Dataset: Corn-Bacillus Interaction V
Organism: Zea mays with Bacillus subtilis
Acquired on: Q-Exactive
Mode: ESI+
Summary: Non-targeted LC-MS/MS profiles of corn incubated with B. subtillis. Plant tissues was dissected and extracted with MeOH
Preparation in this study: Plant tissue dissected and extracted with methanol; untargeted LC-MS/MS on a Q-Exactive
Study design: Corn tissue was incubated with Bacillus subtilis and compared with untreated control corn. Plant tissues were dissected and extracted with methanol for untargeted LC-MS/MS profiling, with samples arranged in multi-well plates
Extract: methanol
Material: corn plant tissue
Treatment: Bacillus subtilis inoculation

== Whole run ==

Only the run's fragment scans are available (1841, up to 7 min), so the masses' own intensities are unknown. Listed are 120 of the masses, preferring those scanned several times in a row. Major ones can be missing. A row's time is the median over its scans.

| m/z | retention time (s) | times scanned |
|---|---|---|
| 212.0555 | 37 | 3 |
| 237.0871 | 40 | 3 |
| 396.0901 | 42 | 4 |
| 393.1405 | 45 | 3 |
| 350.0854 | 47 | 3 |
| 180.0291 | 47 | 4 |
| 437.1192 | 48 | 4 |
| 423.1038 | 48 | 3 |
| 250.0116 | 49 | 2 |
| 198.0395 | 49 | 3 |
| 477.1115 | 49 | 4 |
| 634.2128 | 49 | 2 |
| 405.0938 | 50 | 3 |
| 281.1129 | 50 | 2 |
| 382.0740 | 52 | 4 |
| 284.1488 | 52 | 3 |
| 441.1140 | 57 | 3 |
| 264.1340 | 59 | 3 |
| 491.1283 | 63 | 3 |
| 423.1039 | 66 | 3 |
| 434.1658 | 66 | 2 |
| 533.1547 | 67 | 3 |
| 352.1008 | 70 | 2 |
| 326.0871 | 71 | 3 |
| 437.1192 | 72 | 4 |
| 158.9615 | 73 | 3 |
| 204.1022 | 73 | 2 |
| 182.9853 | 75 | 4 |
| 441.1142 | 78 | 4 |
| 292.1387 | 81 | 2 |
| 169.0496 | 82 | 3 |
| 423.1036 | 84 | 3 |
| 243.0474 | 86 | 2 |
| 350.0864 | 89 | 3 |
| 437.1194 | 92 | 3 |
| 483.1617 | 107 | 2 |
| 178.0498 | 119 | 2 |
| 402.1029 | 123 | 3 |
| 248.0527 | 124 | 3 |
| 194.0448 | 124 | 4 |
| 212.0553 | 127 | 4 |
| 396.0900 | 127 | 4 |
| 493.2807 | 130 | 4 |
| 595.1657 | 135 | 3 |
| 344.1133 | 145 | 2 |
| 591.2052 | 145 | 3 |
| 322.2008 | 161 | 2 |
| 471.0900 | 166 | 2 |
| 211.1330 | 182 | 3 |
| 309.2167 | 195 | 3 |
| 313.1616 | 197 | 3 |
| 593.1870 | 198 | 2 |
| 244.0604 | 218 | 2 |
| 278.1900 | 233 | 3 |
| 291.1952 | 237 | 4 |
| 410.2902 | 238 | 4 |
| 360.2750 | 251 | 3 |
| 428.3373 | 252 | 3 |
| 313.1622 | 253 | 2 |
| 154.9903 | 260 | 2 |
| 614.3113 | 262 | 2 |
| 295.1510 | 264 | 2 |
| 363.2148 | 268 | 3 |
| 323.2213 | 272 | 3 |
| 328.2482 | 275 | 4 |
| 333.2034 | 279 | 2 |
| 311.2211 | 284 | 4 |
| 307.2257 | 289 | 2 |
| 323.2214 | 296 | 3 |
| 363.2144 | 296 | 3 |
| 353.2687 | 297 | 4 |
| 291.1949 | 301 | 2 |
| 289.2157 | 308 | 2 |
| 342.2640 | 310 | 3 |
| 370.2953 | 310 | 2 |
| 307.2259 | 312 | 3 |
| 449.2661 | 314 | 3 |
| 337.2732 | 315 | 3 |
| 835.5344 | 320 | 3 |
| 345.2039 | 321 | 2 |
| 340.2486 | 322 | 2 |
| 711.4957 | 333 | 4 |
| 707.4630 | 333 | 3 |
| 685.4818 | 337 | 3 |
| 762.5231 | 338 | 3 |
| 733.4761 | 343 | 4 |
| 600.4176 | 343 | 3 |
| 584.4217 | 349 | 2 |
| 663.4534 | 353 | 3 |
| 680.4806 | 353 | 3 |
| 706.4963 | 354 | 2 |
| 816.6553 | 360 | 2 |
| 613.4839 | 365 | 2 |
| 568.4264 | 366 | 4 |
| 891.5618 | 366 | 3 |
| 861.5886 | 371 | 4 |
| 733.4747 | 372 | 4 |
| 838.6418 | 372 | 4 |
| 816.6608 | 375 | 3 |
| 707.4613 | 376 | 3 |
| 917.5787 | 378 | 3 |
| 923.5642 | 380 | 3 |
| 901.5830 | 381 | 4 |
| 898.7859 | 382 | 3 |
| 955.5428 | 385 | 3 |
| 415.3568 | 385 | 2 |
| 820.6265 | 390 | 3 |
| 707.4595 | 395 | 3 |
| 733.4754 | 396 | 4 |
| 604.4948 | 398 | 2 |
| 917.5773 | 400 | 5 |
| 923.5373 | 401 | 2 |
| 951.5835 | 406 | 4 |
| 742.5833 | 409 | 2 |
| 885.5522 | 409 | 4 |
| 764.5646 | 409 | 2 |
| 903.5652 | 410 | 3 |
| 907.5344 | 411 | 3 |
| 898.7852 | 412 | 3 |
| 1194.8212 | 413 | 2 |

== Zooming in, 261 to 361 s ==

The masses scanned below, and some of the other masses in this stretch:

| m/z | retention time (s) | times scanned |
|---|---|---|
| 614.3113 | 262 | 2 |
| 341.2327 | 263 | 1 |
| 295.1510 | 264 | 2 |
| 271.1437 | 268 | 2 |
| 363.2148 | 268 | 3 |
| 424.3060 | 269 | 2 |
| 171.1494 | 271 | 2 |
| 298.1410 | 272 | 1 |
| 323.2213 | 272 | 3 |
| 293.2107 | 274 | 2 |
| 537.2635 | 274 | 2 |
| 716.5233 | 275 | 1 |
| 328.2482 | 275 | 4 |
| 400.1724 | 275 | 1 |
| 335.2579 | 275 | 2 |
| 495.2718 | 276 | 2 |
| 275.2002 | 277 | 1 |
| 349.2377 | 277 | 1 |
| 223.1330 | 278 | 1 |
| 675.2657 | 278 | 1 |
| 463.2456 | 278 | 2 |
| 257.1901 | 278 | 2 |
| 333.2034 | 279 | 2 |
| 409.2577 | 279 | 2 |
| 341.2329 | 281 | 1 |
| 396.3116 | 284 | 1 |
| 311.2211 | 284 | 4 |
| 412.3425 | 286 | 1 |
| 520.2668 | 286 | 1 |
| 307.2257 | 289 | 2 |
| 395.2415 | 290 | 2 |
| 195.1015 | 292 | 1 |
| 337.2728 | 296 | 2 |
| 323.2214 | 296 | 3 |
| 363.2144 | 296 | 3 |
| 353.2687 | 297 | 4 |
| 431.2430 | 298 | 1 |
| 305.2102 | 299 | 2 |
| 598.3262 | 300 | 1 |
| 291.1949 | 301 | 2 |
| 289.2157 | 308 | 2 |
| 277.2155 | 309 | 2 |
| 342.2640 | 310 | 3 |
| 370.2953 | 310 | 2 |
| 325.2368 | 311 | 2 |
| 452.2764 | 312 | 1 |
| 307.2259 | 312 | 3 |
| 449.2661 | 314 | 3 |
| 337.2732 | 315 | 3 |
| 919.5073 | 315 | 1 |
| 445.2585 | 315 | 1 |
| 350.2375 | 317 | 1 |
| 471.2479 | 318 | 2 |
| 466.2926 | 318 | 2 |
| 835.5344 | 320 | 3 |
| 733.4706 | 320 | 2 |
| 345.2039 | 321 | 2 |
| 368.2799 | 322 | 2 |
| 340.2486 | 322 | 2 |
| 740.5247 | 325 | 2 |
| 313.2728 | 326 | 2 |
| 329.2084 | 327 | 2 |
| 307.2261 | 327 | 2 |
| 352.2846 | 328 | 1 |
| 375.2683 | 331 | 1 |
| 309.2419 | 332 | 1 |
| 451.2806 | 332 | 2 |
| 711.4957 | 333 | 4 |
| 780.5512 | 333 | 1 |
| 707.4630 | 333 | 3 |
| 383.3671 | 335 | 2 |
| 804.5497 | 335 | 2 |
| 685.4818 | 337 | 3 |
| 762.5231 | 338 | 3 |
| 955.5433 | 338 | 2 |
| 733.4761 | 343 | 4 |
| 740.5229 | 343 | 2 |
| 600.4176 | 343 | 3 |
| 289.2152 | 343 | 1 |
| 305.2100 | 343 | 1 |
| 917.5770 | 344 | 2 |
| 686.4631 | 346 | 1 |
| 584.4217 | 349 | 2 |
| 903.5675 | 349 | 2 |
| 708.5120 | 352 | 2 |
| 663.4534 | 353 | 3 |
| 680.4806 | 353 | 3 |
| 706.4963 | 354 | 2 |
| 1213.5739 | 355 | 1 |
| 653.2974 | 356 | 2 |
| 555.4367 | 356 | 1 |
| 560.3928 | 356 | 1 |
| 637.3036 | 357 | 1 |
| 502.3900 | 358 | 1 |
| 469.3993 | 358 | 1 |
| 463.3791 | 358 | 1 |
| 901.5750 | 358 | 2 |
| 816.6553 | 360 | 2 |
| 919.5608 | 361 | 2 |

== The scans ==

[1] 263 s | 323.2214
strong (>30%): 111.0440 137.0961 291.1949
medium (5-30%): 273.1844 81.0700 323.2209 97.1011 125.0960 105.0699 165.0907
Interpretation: The ion is C19H31O4+. Estimated probability 0.98.
Peaks:
  m/z 323.2209 C19H31O4+ precursor
  m/z 291.1949 C18H27O3+ loss of CH4O
  m/z 273.1844 C18H25O2+
  m/z 165.0907 C10H13O2+
  m/z 137.0961 C9H13O+
  m/z 125.0960 C8H13O+
  m/z 111.0440 C6H7O2+
  m/z 105.0699 C8H9+
  m/z 97.1011 C7H13+
  m/z 81.0700 C6H9+

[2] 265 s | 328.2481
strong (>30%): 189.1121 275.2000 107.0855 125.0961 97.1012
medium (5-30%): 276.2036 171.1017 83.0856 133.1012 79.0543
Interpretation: Ion C18H34NO4+, likely [M+NH4]+ of C18H30O4; structure open. Estimated probability 0.96.
Peaks:
  m/z 275.2000 C18H27O2+ loss of 2 H2O + NH3
  m/z 189.1121 C9H17O4+
  m/z 171.1017 C9H15O3+
  m/z 133.1012 C10H13+
  m/z 125.0961 C8H13O+
  m/z 107.0855 C8H11+
  m/z 97.1012 C7H13+
  m/z 83.0856 C6H11+
  m/z 79.0543 C6H7+

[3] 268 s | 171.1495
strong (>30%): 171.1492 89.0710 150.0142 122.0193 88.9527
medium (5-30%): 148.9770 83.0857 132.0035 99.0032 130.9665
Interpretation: Tentative composition C9H19N2O+. This spectrum alone may not be enough to confirm it.

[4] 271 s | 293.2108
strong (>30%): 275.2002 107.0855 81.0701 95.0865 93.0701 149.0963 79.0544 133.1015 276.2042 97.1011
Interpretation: The ion is C18H29O3+. Estimated probability 1.00.
Peaks:
  m/z 275.2002 C18H27O2+ loss of H2O
  m/z 149.0963 C10H13O+
  m/z 133.1015 C10H13+
  m/z 107.0855 C8H11+
  m/z 97.1011 C7H13+
  m/z 95.0865 C7H11+
  m/z 93.0701 C7H9+
  m/z 81.0701 C6H9+
  m/z 79.0544 C6H7+

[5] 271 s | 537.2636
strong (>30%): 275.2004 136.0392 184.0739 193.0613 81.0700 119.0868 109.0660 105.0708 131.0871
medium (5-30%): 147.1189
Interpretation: By mass alone: 81.0700 C6H9+.

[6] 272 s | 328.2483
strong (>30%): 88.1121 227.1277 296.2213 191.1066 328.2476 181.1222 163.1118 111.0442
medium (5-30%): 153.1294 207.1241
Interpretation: The ion is C18H34NO4+. Estimated probability 0.96.
Peaks:
  m/z 328.2476 C18H34NO4+ precursor
  m/z 296.2213 C17H30NO3+ loss of CH4O
  m/z 227.1277 C12H19O4+
  m/z 181.1222 C11H17O2+
  m/z 163.1118 C11H15O+
  m/z 111.0442 C6H7O2+
  m/z 88.1121 C5H14N+

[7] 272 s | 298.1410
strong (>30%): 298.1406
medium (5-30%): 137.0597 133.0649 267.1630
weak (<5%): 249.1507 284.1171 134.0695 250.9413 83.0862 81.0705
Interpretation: By mass alone: 83.0862 C6H11+, 81.0705 C6H9+.

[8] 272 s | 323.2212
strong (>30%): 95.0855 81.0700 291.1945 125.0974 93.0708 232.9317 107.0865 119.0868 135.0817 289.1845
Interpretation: The ion is C19H31O4+. A better scan would help confirm this.

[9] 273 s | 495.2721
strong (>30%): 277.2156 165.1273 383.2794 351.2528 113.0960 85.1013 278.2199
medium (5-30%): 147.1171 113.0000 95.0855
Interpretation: By mass alone: 165.1273 C11H17O+, 147.1171 C11H15+, 113.0960 C7H13O+, 95.0855 C7H11+, 85.1013 C6H13+.

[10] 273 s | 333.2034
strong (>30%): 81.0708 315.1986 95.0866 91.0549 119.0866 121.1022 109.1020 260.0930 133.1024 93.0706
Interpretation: Comes out with scan 2, and the two masses fit one molecule, C18H30O4, as [M+NH4]+ there and [M+Na]+ here. Going by this scan only: By mass alone: 93.0706 C7H9+, 91.0549 C7H7+. Commonly read as 91.0549 (benzyl or tropylium), though other structures fit.

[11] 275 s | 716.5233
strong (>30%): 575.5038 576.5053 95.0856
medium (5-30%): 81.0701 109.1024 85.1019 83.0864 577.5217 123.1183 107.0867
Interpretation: Level 3: PE 34:2 | C39H74NO8P | [M+H]+. Only the total of carbons and double bonds is known.
Peaks:
  m/z 577.5217 C37H69O4+
  m/z 575.5038 C37H67O4+
  m/z 95.0856 C7H11+
  m/z 85.1019 C6H13+
  m/z 83.0864 C6H11+
  m/z 81.0701 C6H9+

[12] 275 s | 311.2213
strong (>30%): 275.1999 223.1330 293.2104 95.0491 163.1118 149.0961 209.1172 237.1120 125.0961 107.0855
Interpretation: The ion is C18H31O4+. Estimated probability 1.00.
Peaks:
  m/z 293.2104 C18H29O3+ loss of H2O
  m/z 275.1999 C18H27O2+ loss of 2 H2O
  m/z 223.1330 C13H19O3+ loss of C5H12O
  m/z 209.1172 C12H17O3+
  m/z 163.1118 C11H15O+
  m/z 149.0961 C10H13O+
  m/z 125.0961 C8H13O+
  m/z 107.0855 C8H11+
  m/z 95.0491 C6H7O+

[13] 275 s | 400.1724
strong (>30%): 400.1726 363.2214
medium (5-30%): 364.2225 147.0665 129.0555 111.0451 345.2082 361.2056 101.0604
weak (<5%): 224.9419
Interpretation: By mass alone: 147.0665 C7H7N4+, 101.0604 C5H9O2+.

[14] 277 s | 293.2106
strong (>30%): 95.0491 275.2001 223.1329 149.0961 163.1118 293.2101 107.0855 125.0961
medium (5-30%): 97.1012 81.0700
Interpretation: The ion is C18H29O3+. Estimated probability 1.00.
Peaks:
  m/z 293.2101 C18H29O3+ precursor
  m/z 275.2001 C18H27O2+ loss of H2O
  m/z 223.1329 C13H19O3+ loss of C5H10
  m/z 163.1118 C11H15O+
  m/z 149.0961 C10H13O+
  m/z 125.0961 C8H13O+
  m/z 107.0855 C8H11+
  m/z 97.1012 C7H13+
  m/z 95.0491 C6H7O+
  m/z 81.0700 C6H9+

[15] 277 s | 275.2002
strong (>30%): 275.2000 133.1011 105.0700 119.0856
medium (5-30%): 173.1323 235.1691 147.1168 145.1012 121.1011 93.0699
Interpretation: The ion is C18H27O2+. Estimated probability 1.00.
Peaks:
  m/z 275.2000 C18H27O2+ precursor
  m/z 235.1691 C15H23O2+ loss of C3H4
  m/z 173.1323 C13H17+
  m/z 147.1168 C11H15+
  m/z 145.1012 C11H13+
  m/z 133.1011 C10H13+
  m/z 121.1011 C9H13+
  m/z 119.0856 C9H11+
  m/z 105.0700 C8H9+
  m/z 93.0699 C7H9+

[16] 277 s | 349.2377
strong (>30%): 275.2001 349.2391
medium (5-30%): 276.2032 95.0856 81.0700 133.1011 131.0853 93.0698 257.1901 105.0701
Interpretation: The ion is C21H33O4+. Estimated probability 1.00.
Structure candidates for C21H34O5 [M+H-H2O]+, most likely first:
  CCC=CCC1C(=O)C=CC1CCCCCCCC(=O)OCC(O)CO 0.38
  something else 0.62
Peaks:
  m/z 349.2391 C21H33O4+ precursor
  m/z 275.2001 C18H27O2+ loss of C3H6O2
  m/z 257.1901 C18H25O+ loss of C3H8O3
  m/z 133.1011 C10H13+
  m/z 131.0853 C10H11+
  m/z 105.0701 C8H9+
  m/z 95.0856 C7H11+
  m/z 93.0698 C7H9+
  m/z 81.0700 C6H9+

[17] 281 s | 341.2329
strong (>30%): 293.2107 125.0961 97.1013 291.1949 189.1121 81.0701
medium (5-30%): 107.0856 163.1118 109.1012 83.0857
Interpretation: The ion is C19H33O5+. Estimated probability 0.95.
Peaks:
  m/z 293.2107 C18H29O3+ loss of CH4O2
  m/z 291.1949 C18H27O3+
  m/z 189.1121 C9H17O4+
  m/z 163.1118 C11H15O+
  m/z 125.0961 C8H13O+
  m/z 109.1012 C8H13+
  m/z 107.0856 C8H11+
  m/z 97.1013 C7H13+
  m/z 83.0857 C6H11+
  m/z 81.0701 C6H9+

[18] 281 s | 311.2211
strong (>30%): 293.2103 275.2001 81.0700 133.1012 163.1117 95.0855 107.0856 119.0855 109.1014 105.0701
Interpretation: The ion is C18H31O4+. Estimated probability 1.00.
Peaks:
  m/z 293.2103 C18H29O3+ loss of H2O
  m/z 275.2001 C18H27O2+ loss of 2 H2O
  m/z 163.1117 C11H15O+
  m/z 133.1012 C10H13+
  m/z 119.0855 C9H11+
  m/z 109.1014 C8H13+
  m/z 107.0856 C8H11+
  m/z 105.0701 C8H9+
  m/z 95.0855 C7H11+
  m/z 81.0700 C6H9+

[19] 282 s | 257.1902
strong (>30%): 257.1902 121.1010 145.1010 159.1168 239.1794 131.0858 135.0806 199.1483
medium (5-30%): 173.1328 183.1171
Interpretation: The ion is C18H25O+. Estimated probability 1.00.
Peaks:
  m/z 257.1902 C18H25O+ precursor
  m/z 239.1794 C18H23+ loss of H2O
  m/z 199.1483 C15H19+ loss of C3H6O
  m/z 183.1171 C14H15+ loss of C4H10O
  m/z 173.1328 C13H17+ loss of C5H8O
  m/z 159.1168 C12H15+ loss of C6H10O
  m/z 145.1010 C11H13+
  m/z 135.0806 C9H11O+
  m/z 131.0858 C10H11+
  m/z 121.1010 C9H13+

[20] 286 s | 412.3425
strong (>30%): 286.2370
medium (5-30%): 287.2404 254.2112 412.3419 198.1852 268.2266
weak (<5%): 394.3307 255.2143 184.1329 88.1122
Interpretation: Tentative composition C24H46NO4+. Estimated probability 0.83.
Peaks:
  m/z 412.3419 C24H46NO4+ precursor
  m/z 394.3307 C24H44NO3+ loss of H2O
  m/z 286.2370 C16H32NO3+
  m/z 268.2266 C16H30NO2+
  m/z 254.2112 C15H28NO2+
  m/z 198.1852 C12H24NO+

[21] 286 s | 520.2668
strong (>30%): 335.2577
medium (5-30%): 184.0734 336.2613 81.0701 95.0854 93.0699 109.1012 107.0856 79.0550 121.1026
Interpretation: Ion C24H43NO9P+, likely [M+H]+ of C24H42NO9P; structure open. Estimated probability 0.97. Likely class: Glycerophospholipids.
Peaks:
  m/z 335.2577 C21H35O3+
  m/z 184.0734 C5H15NO4P+
  m/z 109.1012 C8H13+
  m/z 107.0856 C8H11+
  m/z 95.0854 C7H11+
  m/z 93.0699 C7H9+
  m/z 81.0701 C6H9+
  m/z 79.0550 C6H7+

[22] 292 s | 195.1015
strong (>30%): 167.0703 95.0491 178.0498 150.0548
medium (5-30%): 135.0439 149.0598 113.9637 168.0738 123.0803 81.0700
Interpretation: Ion C11H15O3+, likely [M+H]+ of C11H14O3; structure open. Estimated probability 0.90.
Structure candidates for C11H14O3 [M+H]+, most likely first:
  Butyl paraben, CCCCOC(=O)c1ccc(O)cc1 0.10
  Ethyl 4-ethoxybenzoate, CCOC(=O)c1ccc(OCC)cc1 0.07
  ethyl 3-ethoxybenzoate, CCOC(=O)c1cccc(OCC)c1 0.07
  something else 0.76
Peaks:
  m/z 167.0703 C9H11O3+ loss of C2H4
  m/z 149.0598 C9H9O2+ loss of C2H6O
  m/z 135.0439 C8H7O2+ loss of C3H8O
  m/z 123.0803 C8H11O+ loss of C3H4O2
  m/z 95.0491 C6H7O+
  m/z 81.0700 C6H9+

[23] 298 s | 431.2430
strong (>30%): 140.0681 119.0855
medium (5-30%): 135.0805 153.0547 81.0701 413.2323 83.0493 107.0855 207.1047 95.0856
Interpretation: Ion C25H35O6+, likely [M+H]+ of C25H34O6; structure open. Estimated probability 0.90.
Peaks:
  m/z 413.2323 C25H33O5+ loss of H2O
  m/z 153.0547 C8H9O3+
  m/z 135.0805 C9H11O+
  m/z 119.0855 C9H11+
  m/z 107.0855 C8H11+
  m/z 95.0856 C7H11+
  m/z 83.0493 C5H7O+
  m/z 81.0701 C6H9+

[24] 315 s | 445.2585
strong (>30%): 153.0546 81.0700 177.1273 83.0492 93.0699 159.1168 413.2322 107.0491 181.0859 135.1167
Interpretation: The ion is C26H37O6+. Estimated probability 0.94.
Peaks:
  m/z 413.2322 C25H33O5+ loss of CH4O
  m/z 181.0859 C10H13O3+
  m/z 177.1273 C12H17O+
  m/z 159.1168 C12H15+
  m/z 153.0546 C8H9O3+
  m/z 135.1167 C10H15+
  m/z 107.0491 C7H7O+
  m/z 93.0699 C7H9+
  m/z 83.0492 C5H7O+
  m/z 81.0700 C6H9+

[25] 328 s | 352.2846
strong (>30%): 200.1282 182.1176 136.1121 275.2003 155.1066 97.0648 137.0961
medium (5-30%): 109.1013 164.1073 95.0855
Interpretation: Tentative composition C21H38NO3+. Estimated probability 0.81.
Peaks:
  m/z 275.2003 C18H27O2+
  m/z 200.1282 C10H18NO3+
  m/z 182.1176 C10H16NO2+
  m/z 164.1073 C10H14NO+
  m/z 155.1066 C9H15O2+
  m/z 137.0961 C9H13O+
  m/z 136.1121 C9H14N+
  m/z 109.1013 C8H13+
  m/z 97.0648 C6H9O+
  m/z 95.0855 C7H11+

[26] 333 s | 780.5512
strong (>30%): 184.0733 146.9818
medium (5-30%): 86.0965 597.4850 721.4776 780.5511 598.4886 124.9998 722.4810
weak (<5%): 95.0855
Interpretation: The ion is C42H80NNaO8P+. Estimated probability 0.99.
Peaks:
  m/z 780.5511 C42H80NNaO8P+ precursor
  m/z 721.4776 C39H71NaO8P+ loss of C3H9N
  m/z 146.9818 C2H5NaO4P+
  m/z 86.0965 C5H12N+

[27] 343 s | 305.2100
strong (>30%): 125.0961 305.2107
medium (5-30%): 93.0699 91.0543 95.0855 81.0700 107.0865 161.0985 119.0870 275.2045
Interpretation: Tentative composition C19H29O3+. A better scan would help confirm this. Estimated probability 0.70.
Peaks:
  m/z 305.2107 C19H29O3+ precursor
  m/z 125.0961 C8H13O+
  m/z 107.0865 C8H11+
  m/z 95.0855 C7H11+
  m/z 93.0699 C7H9+
  m/z 91.0543 C7H7+
  m/z 81.0700 C6H9+

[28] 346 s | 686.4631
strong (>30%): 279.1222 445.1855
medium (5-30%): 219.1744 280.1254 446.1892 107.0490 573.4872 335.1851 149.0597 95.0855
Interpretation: Ion C40H64NO8+, likely [M+NH4]+ of C40H60O8; structure open. Estimated probability 0.91.
Structure candidates for C40H60O8 [M+NH4]+, most likely first:
  CC(C)(C)c1cc(CCC(=O)OCC2(COC(=O)CCc3cc(C(C)(C)C)c(O)c(C(C)(C)C)c3)COCOC2)cc(C(C)(C)C)c1O (in silico) 0.19
  CC(COC=O)(COC(=O)CCc1cc(C(C)(C)C)c(O)c(C(C)(C)C)c1)COC(=O)CCc1cc(C(C)(C)C)c(O)c(C(C)(C)C)c1 0.05
  something else 0.76
Peaks:
  m/z 445.1855 C24H29O8+
  m/z 335.1851 C19H27O5+
  m/z 279.1222 C15H19O5+
  m/z 219.1744 C15H23O+
  m/z 149.0597 C9H9O2+
  m/z 107.0490 C7H7O+
  m/z 95.0855 C7H11+

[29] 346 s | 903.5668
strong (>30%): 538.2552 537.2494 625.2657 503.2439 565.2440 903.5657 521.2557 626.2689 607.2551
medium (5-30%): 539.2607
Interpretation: Tentative composition C55H75N4O7+. A better scan would help confirm this. Estimated probability 0.72.
Structure candidates for C55H74N4O7 [M+H]+, most likely first:
  C=Cc1c(C)c2cc3nc(c4c5nc(cc6[nH]c(cc1[nH]2)c(C)c6CC)C(C)=C5C(=O)OC4(O)C(=O)OC)C(CCC(=O)OCC=C(C)CCCC(C)CCCC(C)CCCC(C)C)C3C 0.07
  CCC1=C(C)C2=NC1=CC1=C(C)C3=C(O)C(O)(C(=O)OC)C(=C4NC(=CC5=NC(=C2)C(C(C)=O)=C5C)C(C)C4CCC(=O)OCC=C(C)CCCC(C)CCCC(C)CCCC(C)C)C3=N1 0.04
  something else 0.89
Peaks:
  m/z 903.5657 C55H75N4O7+ precursor
  m/z 625.2657 C35H37N4O7+
  m/z 607.2551 C35H35N4O6+
  m/z 565.2440 C33H33N4O5+
  m/z 538.2552 C29H36N3O7+
  m/z 537.2494 C32H33N4O4+

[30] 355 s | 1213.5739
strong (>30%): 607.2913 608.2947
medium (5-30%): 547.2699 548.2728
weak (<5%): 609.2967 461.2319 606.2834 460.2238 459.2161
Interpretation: Tentative composition C72H77N8O10+. Much of the strong signal is not assigned to this ion.

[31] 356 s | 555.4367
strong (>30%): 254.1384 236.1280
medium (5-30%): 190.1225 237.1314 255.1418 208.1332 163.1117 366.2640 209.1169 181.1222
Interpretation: Tentative composition C31H59N2O6+. Estimated probability 0.57.
Peaks:
  m/z 366.2640 C21H36NO4+
  m/z 254.1384 C13H20NO4+
  m/z 236.1280 C13H18NO3+
  m/z 209.1169 C12H17O3+
  m/z 208.1332 C12H18NO2+
  m/z 190.1225 C12H16NO+
  m/z 181.1222 C11H17O2+
  m/z 163.1117 C11H15O+

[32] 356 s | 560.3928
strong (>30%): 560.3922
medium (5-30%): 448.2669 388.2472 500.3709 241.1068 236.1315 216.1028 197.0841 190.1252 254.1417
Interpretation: Ion C31H55NNaO6+, likely [M+Na]+ of C31H55NO6; structure open. A better scan would help confirm this. Estimated probability 0.79.
Peaks:
  m/z 560.3922 C31H55NNaO6+ precursor
  m/z 500.3709 C29H51NNaO4+ loss of C2H4O2
  m/z 448.2669 C23H39NNaO6+
  m/z 388.2472 C21H35NNaO4+
  m/z 241.1068 C12H17O5+
  m/z 216.1028 C13H14NO2+
  m/z 197.0841 C13H11NO+•

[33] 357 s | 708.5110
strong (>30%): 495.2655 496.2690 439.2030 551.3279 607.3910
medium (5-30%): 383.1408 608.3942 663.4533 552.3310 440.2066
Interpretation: Ranked ion formulas (unconfirmed): C37H76NO7P2+, score 0.11. Neutral losses: C2H7N to 663.4533.

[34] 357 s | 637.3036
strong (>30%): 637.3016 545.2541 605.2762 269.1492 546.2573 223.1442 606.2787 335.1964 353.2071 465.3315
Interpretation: Neutral losses: CH4O to 605.2762.

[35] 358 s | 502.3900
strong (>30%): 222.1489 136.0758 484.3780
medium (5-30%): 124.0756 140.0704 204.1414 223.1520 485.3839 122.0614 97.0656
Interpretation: The ion is C31H52NO4+. Estimated probability 0.99. Likely class: Fatty Acyls.
Peaks:
  m/z 484.3780 C31H50NO3+ loss of H2O
  m/z 222.1489 C13H20NO2+
  m/z 140.0704 C7H10NO2+
  m/z 136.0758 C8H10NO+
  m/z 124.0756 C7H10NO+
  m/z 97.0656 C6H9O+

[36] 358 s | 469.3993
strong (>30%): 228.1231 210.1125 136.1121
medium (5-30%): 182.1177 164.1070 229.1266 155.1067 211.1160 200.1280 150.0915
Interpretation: Ranked ion formulas (unconfirmed): C27H53N2O4+, score 0.46. By mass alone: 164.1070 C10H14NO+, 155.1067 C9H15O2+, 150.0915 C9H12NO+, 136.1121 C9H14N+.

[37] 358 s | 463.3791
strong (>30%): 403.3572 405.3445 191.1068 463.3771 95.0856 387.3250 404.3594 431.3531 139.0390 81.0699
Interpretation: Ion C29H51O4+, likely [M+H]+ of C29H50O4; structure open. Estimated probability 0.77.
Structure candidates for C29H50O4 [M+H]+, most likely first:
  CC(=O)C12OC(C)(CCCC(C)CCCC(C)CCCC(C)C)CCC1(O)C(=O)C(C)=C2C 0.07
  Alpha-Tocospiro A, CC(=O)C1(O)C(C)=C(C)C(=O)C12CCC(C)(CCCC(C)CCCC(C)CCCC(C)C)O2 0.04
  something else 0.89
Peaks:
  m/z 463.3771 C29H51O4+ precursor
  m/z 431.3531 C28H47O3+ loss of CH4O
  m/z 403.3572 C27H47O2+ loss of C2H4O2
  m/z 387.3250 C26H43O2+ loss of C3H8O2
  m/z 191.1068 C12H15O2+
  m/z 139.0390 C7H7O3+
  m/z 95.0856 C7H11+
  m/z 81.0699 C6H9+

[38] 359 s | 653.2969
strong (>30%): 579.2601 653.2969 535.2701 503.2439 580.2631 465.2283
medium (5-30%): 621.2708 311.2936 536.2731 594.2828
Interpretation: Tentative composition C37H41N4O7+. Estimated probability 0.73.
Structure candidates for C37H40N4O7 [M+H]+, most likely first:
  C=Cc1c2[nH]c(c1C)C=C1N=C(C(=C(O)C(=O)OC)C3=NC(=CC4=NC(=C2)C(C)=C4CC)C(C)=C3C(=O)OC)C(CCC(=O)OC)C1C 0.20
  C=CC1=C(C)C2=NC1=CC1=NC(=C(CC)C1=CO)C=C1N=C(C(CC(=O)OC)=C3NC(=C2)C(C)C3CCC(=O)OC)C(C(=O)OC)=C1C 0.04
  C=Cc1c(C)c2cc3nc(c4c5nc(cc6[nH]c(cc1[nH]2)c(C)c6CC)C(C)=C5C(=O)OC4(OC)C(=O)OC)C(CCC(=O)OC)C3C 0.04
  something else 0.72
Peaks:
  m/z 653.2969 C37H41N4O7+ precursor
  m/z 621.2708 C36H37N4O6+ loss of CH4O
  m/z 579.2601 C34H35N4O5+ loss of C3H6O2

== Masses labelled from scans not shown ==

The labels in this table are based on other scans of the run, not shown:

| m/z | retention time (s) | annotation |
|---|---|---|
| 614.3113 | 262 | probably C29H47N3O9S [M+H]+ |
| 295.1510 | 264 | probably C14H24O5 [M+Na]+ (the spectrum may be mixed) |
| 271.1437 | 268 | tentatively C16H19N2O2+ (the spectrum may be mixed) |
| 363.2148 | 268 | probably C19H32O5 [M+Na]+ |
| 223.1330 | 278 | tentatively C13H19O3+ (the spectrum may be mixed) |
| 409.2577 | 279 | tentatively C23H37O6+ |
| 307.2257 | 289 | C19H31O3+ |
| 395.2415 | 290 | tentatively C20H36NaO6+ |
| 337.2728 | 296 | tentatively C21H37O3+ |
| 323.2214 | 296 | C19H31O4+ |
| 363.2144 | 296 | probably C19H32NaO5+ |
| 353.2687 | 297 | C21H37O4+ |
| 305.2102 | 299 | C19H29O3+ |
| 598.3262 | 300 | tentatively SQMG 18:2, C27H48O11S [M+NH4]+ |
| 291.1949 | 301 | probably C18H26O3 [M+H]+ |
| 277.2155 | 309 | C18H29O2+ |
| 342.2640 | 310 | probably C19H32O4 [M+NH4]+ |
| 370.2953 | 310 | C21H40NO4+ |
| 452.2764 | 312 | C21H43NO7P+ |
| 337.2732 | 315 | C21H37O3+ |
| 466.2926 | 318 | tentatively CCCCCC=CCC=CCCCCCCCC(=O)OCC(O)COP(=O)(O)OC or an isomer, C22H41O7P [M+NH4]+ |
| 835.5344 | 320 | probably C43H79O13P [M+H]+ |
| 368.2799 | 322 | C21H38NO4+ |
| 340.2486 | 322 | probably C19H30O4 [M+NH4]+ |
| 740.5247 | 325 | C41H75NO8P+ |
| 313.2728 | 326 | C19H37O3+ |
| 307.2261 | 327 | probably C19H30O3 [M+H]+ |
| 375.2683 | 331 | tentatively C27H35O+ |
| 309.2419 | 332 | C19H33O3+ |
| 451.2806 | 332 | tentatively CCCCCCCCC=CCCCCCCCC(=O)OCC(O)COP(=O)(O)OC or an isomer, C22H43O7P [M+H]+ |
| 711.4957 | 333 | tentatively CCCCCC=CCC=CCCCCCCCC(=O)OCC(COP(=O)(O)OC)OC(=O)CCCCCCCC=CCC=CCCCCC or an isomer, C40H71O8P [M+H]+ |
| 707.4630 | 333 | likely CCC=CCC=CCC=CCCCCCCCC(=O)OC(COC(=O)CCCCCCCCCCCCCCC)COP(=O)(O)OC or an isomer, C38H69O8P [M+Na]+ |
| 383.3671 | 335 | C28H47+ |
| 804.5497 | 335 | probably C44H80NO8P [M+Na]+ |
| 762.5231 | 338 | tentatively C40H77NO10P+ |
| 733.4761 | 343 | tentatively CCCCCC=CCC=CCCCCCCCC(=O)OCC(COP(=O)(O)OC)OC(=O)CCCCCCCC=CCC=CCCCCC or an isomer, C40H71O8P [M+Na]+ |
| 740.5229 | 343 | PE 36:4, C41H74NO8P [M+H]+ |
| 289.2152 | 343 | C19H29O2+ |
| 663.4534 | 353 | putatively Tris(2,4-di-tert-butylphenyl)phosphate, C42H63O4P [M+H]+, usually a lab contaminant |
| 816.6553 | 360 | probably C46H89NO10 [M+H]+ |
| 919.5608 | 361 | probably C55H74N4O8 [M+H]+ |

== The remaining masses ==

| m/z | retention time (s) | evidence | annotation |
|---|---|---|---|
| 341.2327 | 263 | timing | probably [M+H]+ of the molecule that gives 363.2148 (C19H32O5) |
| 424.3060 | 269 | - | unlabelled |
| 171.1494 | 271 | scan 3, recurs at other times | tentatively C9H19N2O+ (perhaps background, or a peak's tail) |
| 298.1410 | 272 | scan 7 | unlabelled |
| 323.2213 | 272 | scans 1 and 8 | C19H31O4+ |
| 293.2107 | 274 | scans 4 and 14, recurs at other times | C18H29O3+ (perhaps background, or a peak's tail) |
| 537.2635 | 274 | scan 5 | unlabelled |
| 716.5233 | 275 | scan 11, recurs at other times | PE 34:2, C39H74NO8P [M+H]+ (perhaps background, or a peak's tail) |
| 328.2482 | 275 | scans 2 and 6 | probably C18H30O4 [M+NH4]+ |
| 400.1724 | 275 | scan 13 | unlabelled |
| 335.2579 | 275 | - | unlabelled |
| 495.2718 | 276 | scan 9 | unlabelled |
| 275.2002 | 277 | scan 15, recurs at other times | C18H27O2+ (perhaps background, or a peak's tail) |
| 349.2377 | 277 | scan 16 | C21H33O4+ |
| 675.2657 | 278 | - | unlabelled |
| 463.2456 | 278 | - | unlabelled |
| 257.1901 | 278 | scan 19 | C18H25O+ |
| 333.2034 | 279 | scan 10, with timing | probably [M+Na]+ of the molecule that gives 328.2482 (C18H30O4) |
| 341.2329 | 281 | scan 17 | C19H33O5+ |
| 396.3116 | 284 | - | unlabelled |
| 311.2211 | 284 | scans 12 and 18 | C18H31O4+ |
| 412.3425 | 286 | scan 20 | tentatively C24H46NO4+ |
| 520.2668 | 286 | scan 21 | probably C24H42NO9P [M+H]+ |
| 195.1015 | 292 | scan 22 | probably C11H14O3 [M+H]+ |
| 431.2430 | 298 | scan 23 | probably C25H34O6 [M+H]+ |
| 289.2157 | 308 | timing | probably [M+H-2H2O]+ of the molecule that gives 342.2640 (C19H32O4) |
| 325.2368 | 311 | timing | probably [M+H]+ of the molecule that gives 342.2640 (C19H32O4) |
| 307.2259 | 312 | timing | probably [M+H-H2O]+ of the molecule that gives 342.2640 (C19H32O4) |
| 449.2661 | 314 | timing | probably [M+H]+ of the molecule that gives 466.2926 (tentatively CCCCCC=CCC=CCCCCCCCC(=O)OCC(O)COP(=O)(O)OC or an isomer) |
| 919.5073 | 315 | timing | probably [2M+Na]+ of the molecule that gives 466.2926 (tentatively CCCCCC=CCC=CCCCCCCCC(=O)OCC(O)COP(=O)(O)OC or an isomer) |
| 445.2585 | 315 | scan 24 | C26H37O6+ |
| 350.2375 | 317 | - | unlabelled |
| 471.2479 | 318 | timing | probably [M+Na]+ of the molecule that gives 466.2926 (tentatively CCCCCC=CCC=CCCCCCCCC(=O)OCC(O)COP(=O)(O)OC or an isomer) |
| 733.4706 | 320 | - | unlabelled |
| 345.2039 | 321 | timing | probably [M+Na]+ of the molecule that gives 340.2486 (C19H30O4) |
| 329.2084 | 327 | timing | probably [M+Na]+ of the molecule that gives 307.2261 (C19H30O3) |
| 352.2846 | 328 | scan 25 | tentatively C21H38NO3+ |
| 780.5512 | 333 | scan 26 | C42H80NNaO8P+ |
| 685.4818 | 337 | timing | probably [M+H]+ of the molecule that gives 707.4630 (C38H69O8P) |
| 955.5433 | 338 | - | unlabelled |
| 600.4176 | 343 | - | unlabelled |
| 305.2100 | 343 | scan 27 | tentatively C19H29O3+ |
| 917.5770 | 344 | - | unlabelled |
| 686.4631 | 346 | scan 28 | probably C40H60O8 [M+NH4]+ |
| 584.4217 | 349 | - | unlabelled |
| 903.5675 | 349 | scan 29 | tentatively C55H75N4O7+ |
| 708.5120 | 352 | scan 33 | unlabelled |
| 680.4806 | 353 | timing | probably [M+NH4]+ of the molecule that gives 663.4534 (putatively Tris(2,4-di-tert-butylphenyl)phosphate), usually a lab contaminant |
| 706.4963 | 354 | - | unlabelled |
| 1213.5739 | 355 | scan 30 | tentatively C72H77N8O10+ (the spectrum may be mixed) |
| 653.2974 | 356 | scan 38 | tentatively C37H41N4O7+ |
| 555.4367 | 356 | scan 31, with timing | probably [M+NH4]+ of the molecule that gives 560.3928 (C31H55NO6) |
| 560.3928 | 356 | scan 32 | probably C31H55NO6 [M+Na]+ |
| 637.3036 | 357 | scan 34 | unlabelled |
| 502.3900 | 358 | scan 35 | C31H52NO4+ |
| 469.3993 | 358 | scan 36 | unlabelled |
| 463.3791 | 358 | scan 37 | probably C29H50O4 [M+H]+ |
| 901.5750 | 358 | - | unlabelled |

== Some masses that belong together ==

- At 268 s, 2 masses probably come from one molecule, C19H32O5: 363.2148 [M+Na]+ and 341.2327 [M+H]+.
- At 275 s, 2 masses probably come from one molecule, C18H30O4: 328.2482 [M+NH4]+ and 333.2034 [M+Na]+.
- At 310 s, 4 masses probably come from one molecule, C19H32O4: 342.2640 [M+NH4]+, 325.2368 [M+H]+, 307.2259 [M+H-H2O]+ and 289.2157 [M+H-2H2O]+.
- At 318 s, 4 masses probably come from one molecule, tentatively CCCCCC=CCC=CCCCCCCCC(=O)OCC(O)COP(=O)(O)OC or an isomer (C22H41O7P): 466.2926 [M+NH4]+, 449.2661 [M+H]+, 471.2479 [M+Na]+ and 919.5073 [2M+Na]+.
- At 322 s, 2 masses probably come from one molecule, C19H30O4: 340.2486 [M+NH4]+ and 345.2039 [M+Na]+.
- At 327 s, 2 masses probably come from one molecule, C19H30O3: 307.2261 [M+H]+ and 329.2084 [M+Na]+.
- At 333 s, 2 masses probably come from one molecule, likely CCC=CCC=CCC=CCCCCCCCC(=O)OC(COC(=O)CCCCCCCCCCCCCCC)COP(=O)(O)OC or an isomer (C38H69O8P): 707.4630 [M+Na]+ and 685.4818 [M+H]+.
- At 353 s, 2 masses probably come from one molecule, putatively Tris(2,4-di-tert-butylphenyl)phosphate (C42H63O4P), usually a lab contaminant: 663.4534 [M+H]+ and 680.4806 [M+NH4]+.
- At 356 s, 2 masses probably come from one molecule, C31H55NO6: 560.3928 [M+Na]+ and 555.4367 [M+NH4]+.